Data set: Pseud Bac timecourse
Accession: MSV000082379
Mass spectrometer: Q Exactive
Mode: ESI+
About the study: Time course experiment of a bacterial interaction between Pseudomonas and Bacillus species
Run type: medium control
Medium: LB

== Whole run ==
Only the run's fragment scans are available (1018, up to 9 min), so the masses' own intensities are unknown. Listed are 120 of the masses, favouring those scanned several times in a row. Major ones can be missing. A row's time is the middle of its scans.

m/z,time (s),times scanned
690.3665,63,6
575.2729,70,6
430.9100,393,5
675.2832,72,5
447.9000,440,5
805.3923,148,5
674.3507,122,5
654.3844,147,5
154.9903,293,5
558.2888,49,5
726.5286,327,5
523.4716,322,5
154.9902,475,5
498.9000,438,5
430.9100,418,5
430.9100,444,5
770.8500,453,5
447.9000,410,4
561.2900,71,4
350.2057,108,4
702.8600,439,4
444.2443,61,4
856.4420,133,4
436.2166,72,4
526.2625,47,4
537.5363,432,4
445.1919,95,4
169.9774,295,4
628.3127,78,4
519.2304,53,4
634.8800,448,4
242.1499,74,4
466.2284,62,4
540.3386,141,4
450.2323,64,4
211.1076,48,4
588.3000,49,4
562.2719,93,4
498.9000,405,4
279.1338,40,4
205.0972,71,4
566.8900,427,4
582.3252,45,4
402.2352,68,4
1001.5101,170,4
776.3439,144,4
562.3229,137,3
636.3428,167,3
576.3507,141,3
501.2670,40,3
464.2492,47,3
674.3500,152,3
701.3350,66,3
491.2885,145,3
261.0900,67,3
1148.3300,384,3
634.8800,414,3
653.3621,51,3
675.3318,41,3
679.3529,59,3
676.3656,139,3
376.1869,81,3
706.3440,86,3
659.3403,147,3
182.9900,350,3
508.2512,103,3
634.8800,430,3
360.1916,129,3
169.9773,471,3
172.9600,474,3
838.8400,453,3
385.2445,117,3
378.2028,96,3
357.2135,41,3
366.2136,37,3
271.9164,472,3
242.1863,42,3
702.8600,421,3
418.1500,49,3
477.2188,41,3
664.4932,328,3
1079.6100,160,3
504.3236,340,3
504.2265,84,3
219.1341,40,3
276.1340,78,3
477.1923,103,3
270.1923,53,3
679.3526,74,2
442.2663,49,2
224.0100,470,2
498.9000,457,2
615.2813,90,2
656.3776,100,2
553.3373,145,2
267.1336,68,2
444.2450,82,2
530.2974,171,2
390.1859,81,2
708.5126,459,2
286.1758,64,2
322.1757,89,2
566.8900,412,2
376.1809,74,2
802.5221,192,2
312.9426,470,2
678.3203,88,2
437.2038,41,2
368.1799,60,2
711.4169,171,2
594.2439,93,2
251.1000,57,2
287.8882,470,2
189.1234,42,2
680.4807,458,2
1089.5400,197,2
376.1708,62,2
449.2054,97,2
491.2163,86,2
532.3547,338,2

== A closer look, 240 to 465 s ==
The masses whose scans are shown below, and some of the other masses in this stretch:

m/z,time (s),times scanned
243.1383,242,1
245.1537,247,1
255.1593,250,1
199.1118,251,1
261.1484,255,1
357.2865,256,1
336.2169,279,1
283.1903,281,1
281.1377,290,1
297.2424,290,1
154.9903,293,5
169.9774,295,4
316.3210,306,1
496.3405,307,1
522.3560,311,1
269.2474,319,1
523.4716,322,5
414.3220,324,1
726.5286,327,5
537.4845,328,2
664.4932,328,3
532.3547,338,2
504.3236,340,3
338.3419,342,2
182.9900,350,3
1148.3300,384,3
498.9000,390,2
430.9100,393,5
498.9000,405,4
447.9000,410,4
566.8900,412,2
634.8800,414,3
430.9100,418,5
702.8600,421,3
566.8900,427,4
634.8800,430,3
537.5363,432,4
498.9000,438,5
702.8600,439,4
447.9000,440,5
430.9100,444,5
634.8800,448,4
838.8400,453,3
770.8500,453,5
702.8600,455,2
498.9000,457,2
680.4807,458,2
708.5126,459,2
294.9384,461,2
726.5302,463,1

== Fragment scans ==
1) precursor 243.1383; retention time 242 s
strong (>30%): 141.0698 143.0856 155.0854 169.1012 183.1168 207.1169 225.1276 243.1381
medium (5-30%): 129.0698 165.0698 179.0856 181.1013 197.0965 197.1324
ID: Composition C16H19O2+; not identified further.
Annotated peaks:
- m/z 129.0698 C10H9+
- m/z 141.0698 C11H9+
- m/z 143.0856 C11H11+
- m/z 155.0854 C12H11+ loss of C4H8O2
- m/z 165.0698 C13H9+
- m/z 169.1012 C13H13+ loss of C3H6O2
- m/z 179.0856 C14H11+
- m/z 181.1013 C14H13+ loss of C2H6O2
- m/z 183.1168 C14H15+ loss of C2H4O2
- m/z 197.0965 C14H13O+ loss of C2H6O
- m/z 197.1324 C15H17+ loss of CH2O2
- m/z 207.1169 C16H15+ loss of 2 H2O
- m/z 225.1276 C16H17O+ loss of H2O
- m/z 243.1381 precursor

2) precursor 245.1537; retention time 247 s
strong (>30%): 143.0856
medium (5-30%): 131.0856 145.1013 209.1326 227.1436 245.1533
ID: Composition C16H21O2+; not identified further.
Annotated peaks:
- m/z 131.0856 C10H11+
- m/z 143.0856 C11H11+
- m/z 145.1013 C11H13+
- m/z 209.1326 C16H17+ loss of 2 H2O
- m/z 227.1436 C16H19O+ loss of H2O
- m/z 245.1533 precursor

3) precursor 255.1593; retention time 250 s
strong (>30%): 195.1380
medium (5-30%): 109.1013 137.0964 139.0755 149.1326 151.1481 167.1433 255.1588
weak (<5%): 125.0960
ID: Composition C14H23O4+; not identified further.
Annotated peaks:
- m/z 109.1013 C8H13+
- m/z 125.0960 C8H13O+
- m/z 137.0964 C9H13O+
- m/z 139.0755 C8H11O2+
- m/z 149.1326 C11H17+
- m/z 151.1481 C11H19+
- m/z 167.1433 C11H19O+ loss of C3H4O3
- m/z 195.1380 C12H19O2+ loss of C2H4O2
- m/z 255.1588 precursor

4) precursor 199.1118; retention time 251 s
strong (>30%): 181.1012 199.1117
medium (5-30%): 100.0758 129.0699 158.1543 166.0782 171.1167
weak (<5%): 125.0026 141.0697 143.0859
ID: Composition C14H15O+; not identified further.
Annotated peaks:
- m/z 129.0699 C10H9+ loss of C4H6O
- m/z 141.0697 C11H9+ loss of C3H6O
- m/z 143.0859 C11H11+ loss of C3H4O
- m/z 166.0782 C13H10+•
- m/z 171.1167 C13H15+ loss of CO
- m/z 181.1012 C14H13+ loss of H2O
- m/z 199.1117 precursor

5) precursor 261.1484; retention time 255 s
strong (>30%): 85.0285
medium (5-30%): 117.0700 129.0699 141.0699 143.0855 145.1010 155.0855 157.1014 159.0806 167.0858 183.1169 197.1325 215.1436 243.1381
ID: Composition C16H21O3+; not identified further.
Annotated peaks:
- m/z 85.0285 C4H5O2+
- m/z 117.0700 C9H9+
- m/z 129.0699 C10H9+
- m/z 141.0699 C11H9+
- m/z 143.0855 C11H11+
- m/z 145.1010 C11H13+
- m/z 155.0855 C12H11+
- m/z 157.1014 C12H13+
- m/z 159.0806 C11H11O+
- m/z 167.0858 C13H11+
- m/z 183.1169 C14H15+ loss of C2H6O3
- m/z 197.1325 C15H17+ loss of CH2O2 + H2O
- m/z 215.1436 C15H19O+ loss of CH2O2
- m/z 243.1381 C16H19O2+ loss of H2O

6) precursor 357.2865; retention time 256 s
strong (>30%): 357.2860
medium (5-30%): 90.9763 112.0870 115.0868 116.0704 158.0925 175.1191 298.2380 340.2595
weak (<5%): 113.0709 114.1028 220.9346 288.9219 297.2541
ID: C18H36N4O3, [M+H]+: Arg-C12:0 or an isomer (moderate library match). CCCCCCCCCCCC(=O)NC(CCCN=C(N)N)C(=O)O The spectrum does not place double bonds or branches. (Organic acids and derivatives > Carboxylic acids and derivatives).
Annotated peaks:
- m/z 112.0870 C5H10N3+
- m/z 113.0709 C5H9N2O+
- m/z 114.1028 C5H12N3+
- m/z 115.0868 C5H11N2O+
- m/z 116.0704 C5H10NO2+
- m/z 158.0925 C6H12N3O2+
- m/z 175.1191 C6H15N4O2+
- m/z 297.2541 C17H33N2O2+ loss of CH4N2O
- m/z 298.2380 C17H32NO3+ loss of CH5N3
- m/z 340.2595 C18H34N3O3+ loss of NH3
- m/z 357.2860 precursor

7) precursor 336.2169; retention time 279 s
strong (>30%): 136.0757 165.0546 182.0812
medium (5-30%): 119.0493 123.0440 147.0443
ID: Neutral formula C19H29NO4 ([M+H]+); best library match C10:0 N-Acyl Tyrosine, SMILES N(C(=O)CCCCCCCCC)C(Cc1ccc(O)cc1)C(=O)O. Belongs to Organic acids and derivatives > Carboxylic acids and derivatives.
Annotated peaks:
- m/z 119.0493 C8H7O+
- m/z 123.0440 C7H7O2+
- m/z 136.0757 C8H10NO+ tyrosine immonium
- m/z 147.0443 C9H7O2+
- m/z 165.0546 C9H9O3+ (piece *C(Cc1ccc(O)cc1)C(=O)O)
- m/z 182.0812 C9H12NO3+ (piece *NC(Cc1ccc(O)cc1)C(=O)O)

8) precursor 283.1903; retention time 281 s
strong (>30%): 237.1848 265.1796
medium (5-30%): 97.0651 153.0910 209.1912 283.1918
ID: Likely formula C16H26O4 ([M+H]+, ion C16H27O4+).
Annotated peaks:
- m/z 97.0651 C6H9O+
- m/z 153.0910 C9H13O2+
- m/z 237.1848 C15H25O2+ loss of CH2O2
- m/z 265.1796 C16H25O3+ loss of H2O
- m/z 283.1918 precursor

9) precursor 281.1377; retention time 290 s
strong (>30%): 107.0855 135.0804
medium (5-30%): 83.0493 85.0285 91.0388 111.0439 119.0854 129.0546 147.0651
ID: Composition C15H21O5+; not identified further.
Annotated peaks:
- m/z 83.0493 C5H7O+
- m/z 85.0285 C4H5O2+
- m/z 91.0388 C3H7O3+
- m/z 107.0855 C8H11+
- m/z 111.0439 C6H7O2+
- m/z 119.0854 C9H11+
- m/z 129.0546 C6H9O3+
- m/z 135.0804 C9H11O+
- m/z 147.0651 C6H11O4+
Ranked candidates for C15H22O6 [M+H-H2O]+:
- 0.09 Cc1ccc(C2OC(CO)C(O)C(C(O)CO)O2)cc1C
- 0.05 Cc1ccc(C2OCC(O)C(C(O)C(O)CO)O2)c(C)c1
- 0.86 other

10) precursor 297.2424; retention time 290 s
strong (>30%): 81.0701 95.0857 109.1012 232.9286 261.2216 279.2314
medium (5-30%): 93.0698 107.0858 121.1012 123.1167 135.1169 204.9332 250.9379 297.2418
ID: Composition C18H33O3+; not identified further.
Annotated peaks:
- m/z 81.0701 C6H9+
- m/z 93.0698 C7H9+
- m/z 95.0857 C7H11+
- m/z 107.0858 C8H11+
- m/z 109.1012 C8H13+
- m/z 121.1012 C9H13+
- m/z 123.1167 C9H15+
- m/z 135.1169 C10H15+
- m/z 261.2216 C18H29O+ loss of 2 H2O
- m/z 279.2314 C18H31O2+ loss of H2O
- m/z 297.2418 precursor

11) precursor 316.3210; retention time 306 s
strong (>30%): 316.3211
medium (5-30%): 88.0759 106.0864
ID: Composition C19H42NO2+; not identified further.

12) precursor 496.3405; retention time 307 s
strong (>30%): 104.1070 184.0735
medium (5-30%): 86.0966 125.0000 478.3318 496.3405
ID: [M+H]+ of LPC 16:0, C24H50NO7P (rule-based lipid annotation).
Annotated peaks:
- m/z 86.0966 C5H12N+
- m/z 104.1070 C5H14NO+
- m/z 125.0000 C2H6O4P+
- m/z 184.0735 C5H15NO4P+
- m/z 496.3405 precursor

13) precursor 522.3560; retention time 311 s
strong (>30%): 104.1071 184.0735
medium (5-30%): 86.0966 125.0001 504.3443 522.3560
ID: Fragments are those of a lysophosphatidylcholine. Mass fits LPC 18:1, C26H52NO7P, as [M+H]+.
Annotated peaks:
- m/z 86.0966 C5H12N+
- m/z 104.1071 C5H14NO+
- m/z 125.0001 C2H6O4P+
- m/z 184.0735 C5H15NO4P+
- m/z 504.3443 C26H51NO6P+ loss of H2O
- m/z 522.3560 precursor

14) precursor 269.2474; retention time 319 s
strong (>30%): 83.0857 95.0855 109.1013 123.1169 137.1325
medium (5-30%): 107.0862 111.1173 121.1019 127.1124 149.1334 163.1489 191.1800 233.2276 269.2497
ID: Likely formula C17H32O2 ([M+H]+, ion C17H33O2+).
Annotated peaks:
- m/z 83.0857 C6H11+
- m/z 95.0855 C7H11+
- m/z 107.0862 C8H11+
- m/z 109.1013 C8H13+
- m/z 111.1173 C8H15+
- m/z 121.1019 C9H13+
- m/z 123.1169 C9H15+
- m/z 127.1124 C8H15O+
- m/z 137.1325 C10H17+
- m/z 191.1800 C14H23+
- m/z 269.2497 precursor

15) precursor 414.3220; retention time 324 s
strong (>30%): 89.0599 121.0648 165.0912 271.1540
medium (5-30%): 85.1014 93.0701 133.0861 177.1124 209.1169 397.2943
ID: Likely formula C23H40O5 ([M+NH4]+, ion C23H44NO5+).
Annotated peaks:
- m/z 85.1014 C6H13+
- m/z 93.0701 C7H9+
- m/z 121.0648 C8H9O+
- m/z 165.0912 C10H13O2+
- m/z 209.1169 C12H17O3+
- m/z 271.1540 C14H23O5+
- m/z 397.2943 C23H41O5+ loss of NH3

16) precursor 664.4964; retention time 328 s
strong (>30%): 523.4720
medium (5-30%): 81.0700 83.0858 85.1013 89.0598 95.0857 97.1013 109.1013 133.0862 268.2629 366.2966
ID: Formula candidates: C35H70NO10+, score 0.16. Fragments with one fitting formula: 133.0862 C6H13O3+, 109.1013 C8H13+, 97.1013 C7H13+, 95.0857 C7H11+, 89.0598 C4H9O2+, 85.1013 C6H13+, 83.0858 C6H11+, 81.0700 C6H9+.

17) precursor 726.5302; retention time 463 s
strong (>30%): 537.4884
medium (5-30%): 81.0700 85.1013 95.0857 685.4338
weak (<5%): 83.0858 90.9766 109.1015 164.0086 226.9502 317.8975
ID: Level 3: PG 31:0 | C37H73O10P | [M+NH4]+.
Annotated peaks:
- m/z 81.0700 C6H9+
- m/z 83.0858 C6H11+
- m/z 85.1013 C6H13+
- m/z 95.0857 C7H11+
- m/z 109.1015 C8H13+
- m/z 537.4884 C34H65O4+

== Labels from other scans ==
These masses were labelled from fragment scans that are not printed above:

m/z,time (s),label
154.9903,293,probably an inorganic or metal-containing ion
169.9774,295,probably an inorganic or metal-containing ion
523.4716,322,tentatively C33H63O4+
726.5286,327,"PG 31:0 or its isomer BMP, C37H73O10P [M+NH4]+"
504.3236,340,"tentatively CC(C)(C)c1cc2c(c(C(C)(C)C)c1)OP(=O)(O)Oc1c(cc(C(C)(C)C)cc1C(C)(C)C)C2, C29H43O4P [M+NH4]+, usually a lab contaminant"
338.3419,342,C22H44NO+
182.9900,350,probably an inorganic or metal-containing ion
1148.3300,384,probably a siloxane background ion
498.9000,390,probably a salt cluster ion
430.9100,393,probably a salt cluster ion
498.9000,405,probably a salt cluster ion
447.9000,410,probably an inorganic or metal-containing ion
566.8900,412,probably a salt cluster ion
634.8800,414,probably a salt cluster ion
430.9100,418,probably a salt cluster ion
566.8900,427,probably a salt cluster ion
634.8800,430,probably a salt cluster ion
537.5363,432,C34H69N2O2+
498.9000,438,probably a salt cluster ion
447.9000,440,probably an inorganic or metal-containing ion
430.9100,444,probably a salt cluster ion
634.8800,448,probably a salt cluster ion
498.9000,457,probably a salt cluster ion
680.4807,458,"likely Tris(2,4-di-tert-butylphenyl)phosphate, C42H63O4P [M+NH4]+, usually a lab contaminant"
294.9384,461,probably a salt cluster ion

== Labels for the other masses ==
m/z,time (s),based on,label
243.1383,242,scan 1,C16H19O2+
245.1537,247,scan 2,C16H21O2+
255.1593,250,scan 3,C14H23O4+
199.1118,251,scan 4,C14H15O+
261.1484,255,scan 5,C16H21O3+
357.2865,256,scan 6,"tentatively Arg-C12:0 or an isomer, C18H36N4O3 [M+H]+"
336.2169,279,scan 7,"putatively C10:0 N-Acyl Tyrosine, C19H29NO4 [M+H]+"
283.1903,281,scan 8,probably C16H26O4 [M+H]+
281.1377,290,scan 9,C15H21O5+
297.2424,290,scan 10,C18H33O3+
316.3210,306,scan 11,C19H42NO2+
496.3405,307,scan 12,"LPC 16:0, C24H50NO7P [M+H]+"
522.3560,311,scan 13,"LPC 18:1, C26H52NO7P [M+H]+"
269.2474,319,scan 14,probably C17H32O2 [M+H]+
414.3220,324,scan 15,probably C23H40O5 [M+NH4]+
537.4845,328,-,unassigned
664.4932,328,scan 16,unassigned
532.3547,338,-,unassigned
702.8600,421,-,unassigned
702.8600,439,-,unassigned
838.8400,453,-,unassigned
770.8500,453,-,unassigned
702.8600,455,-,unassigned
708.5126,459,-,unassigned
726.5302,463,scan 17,"PG 31:0 or its isomer BMP, C37H73O10P [M+NH4]+"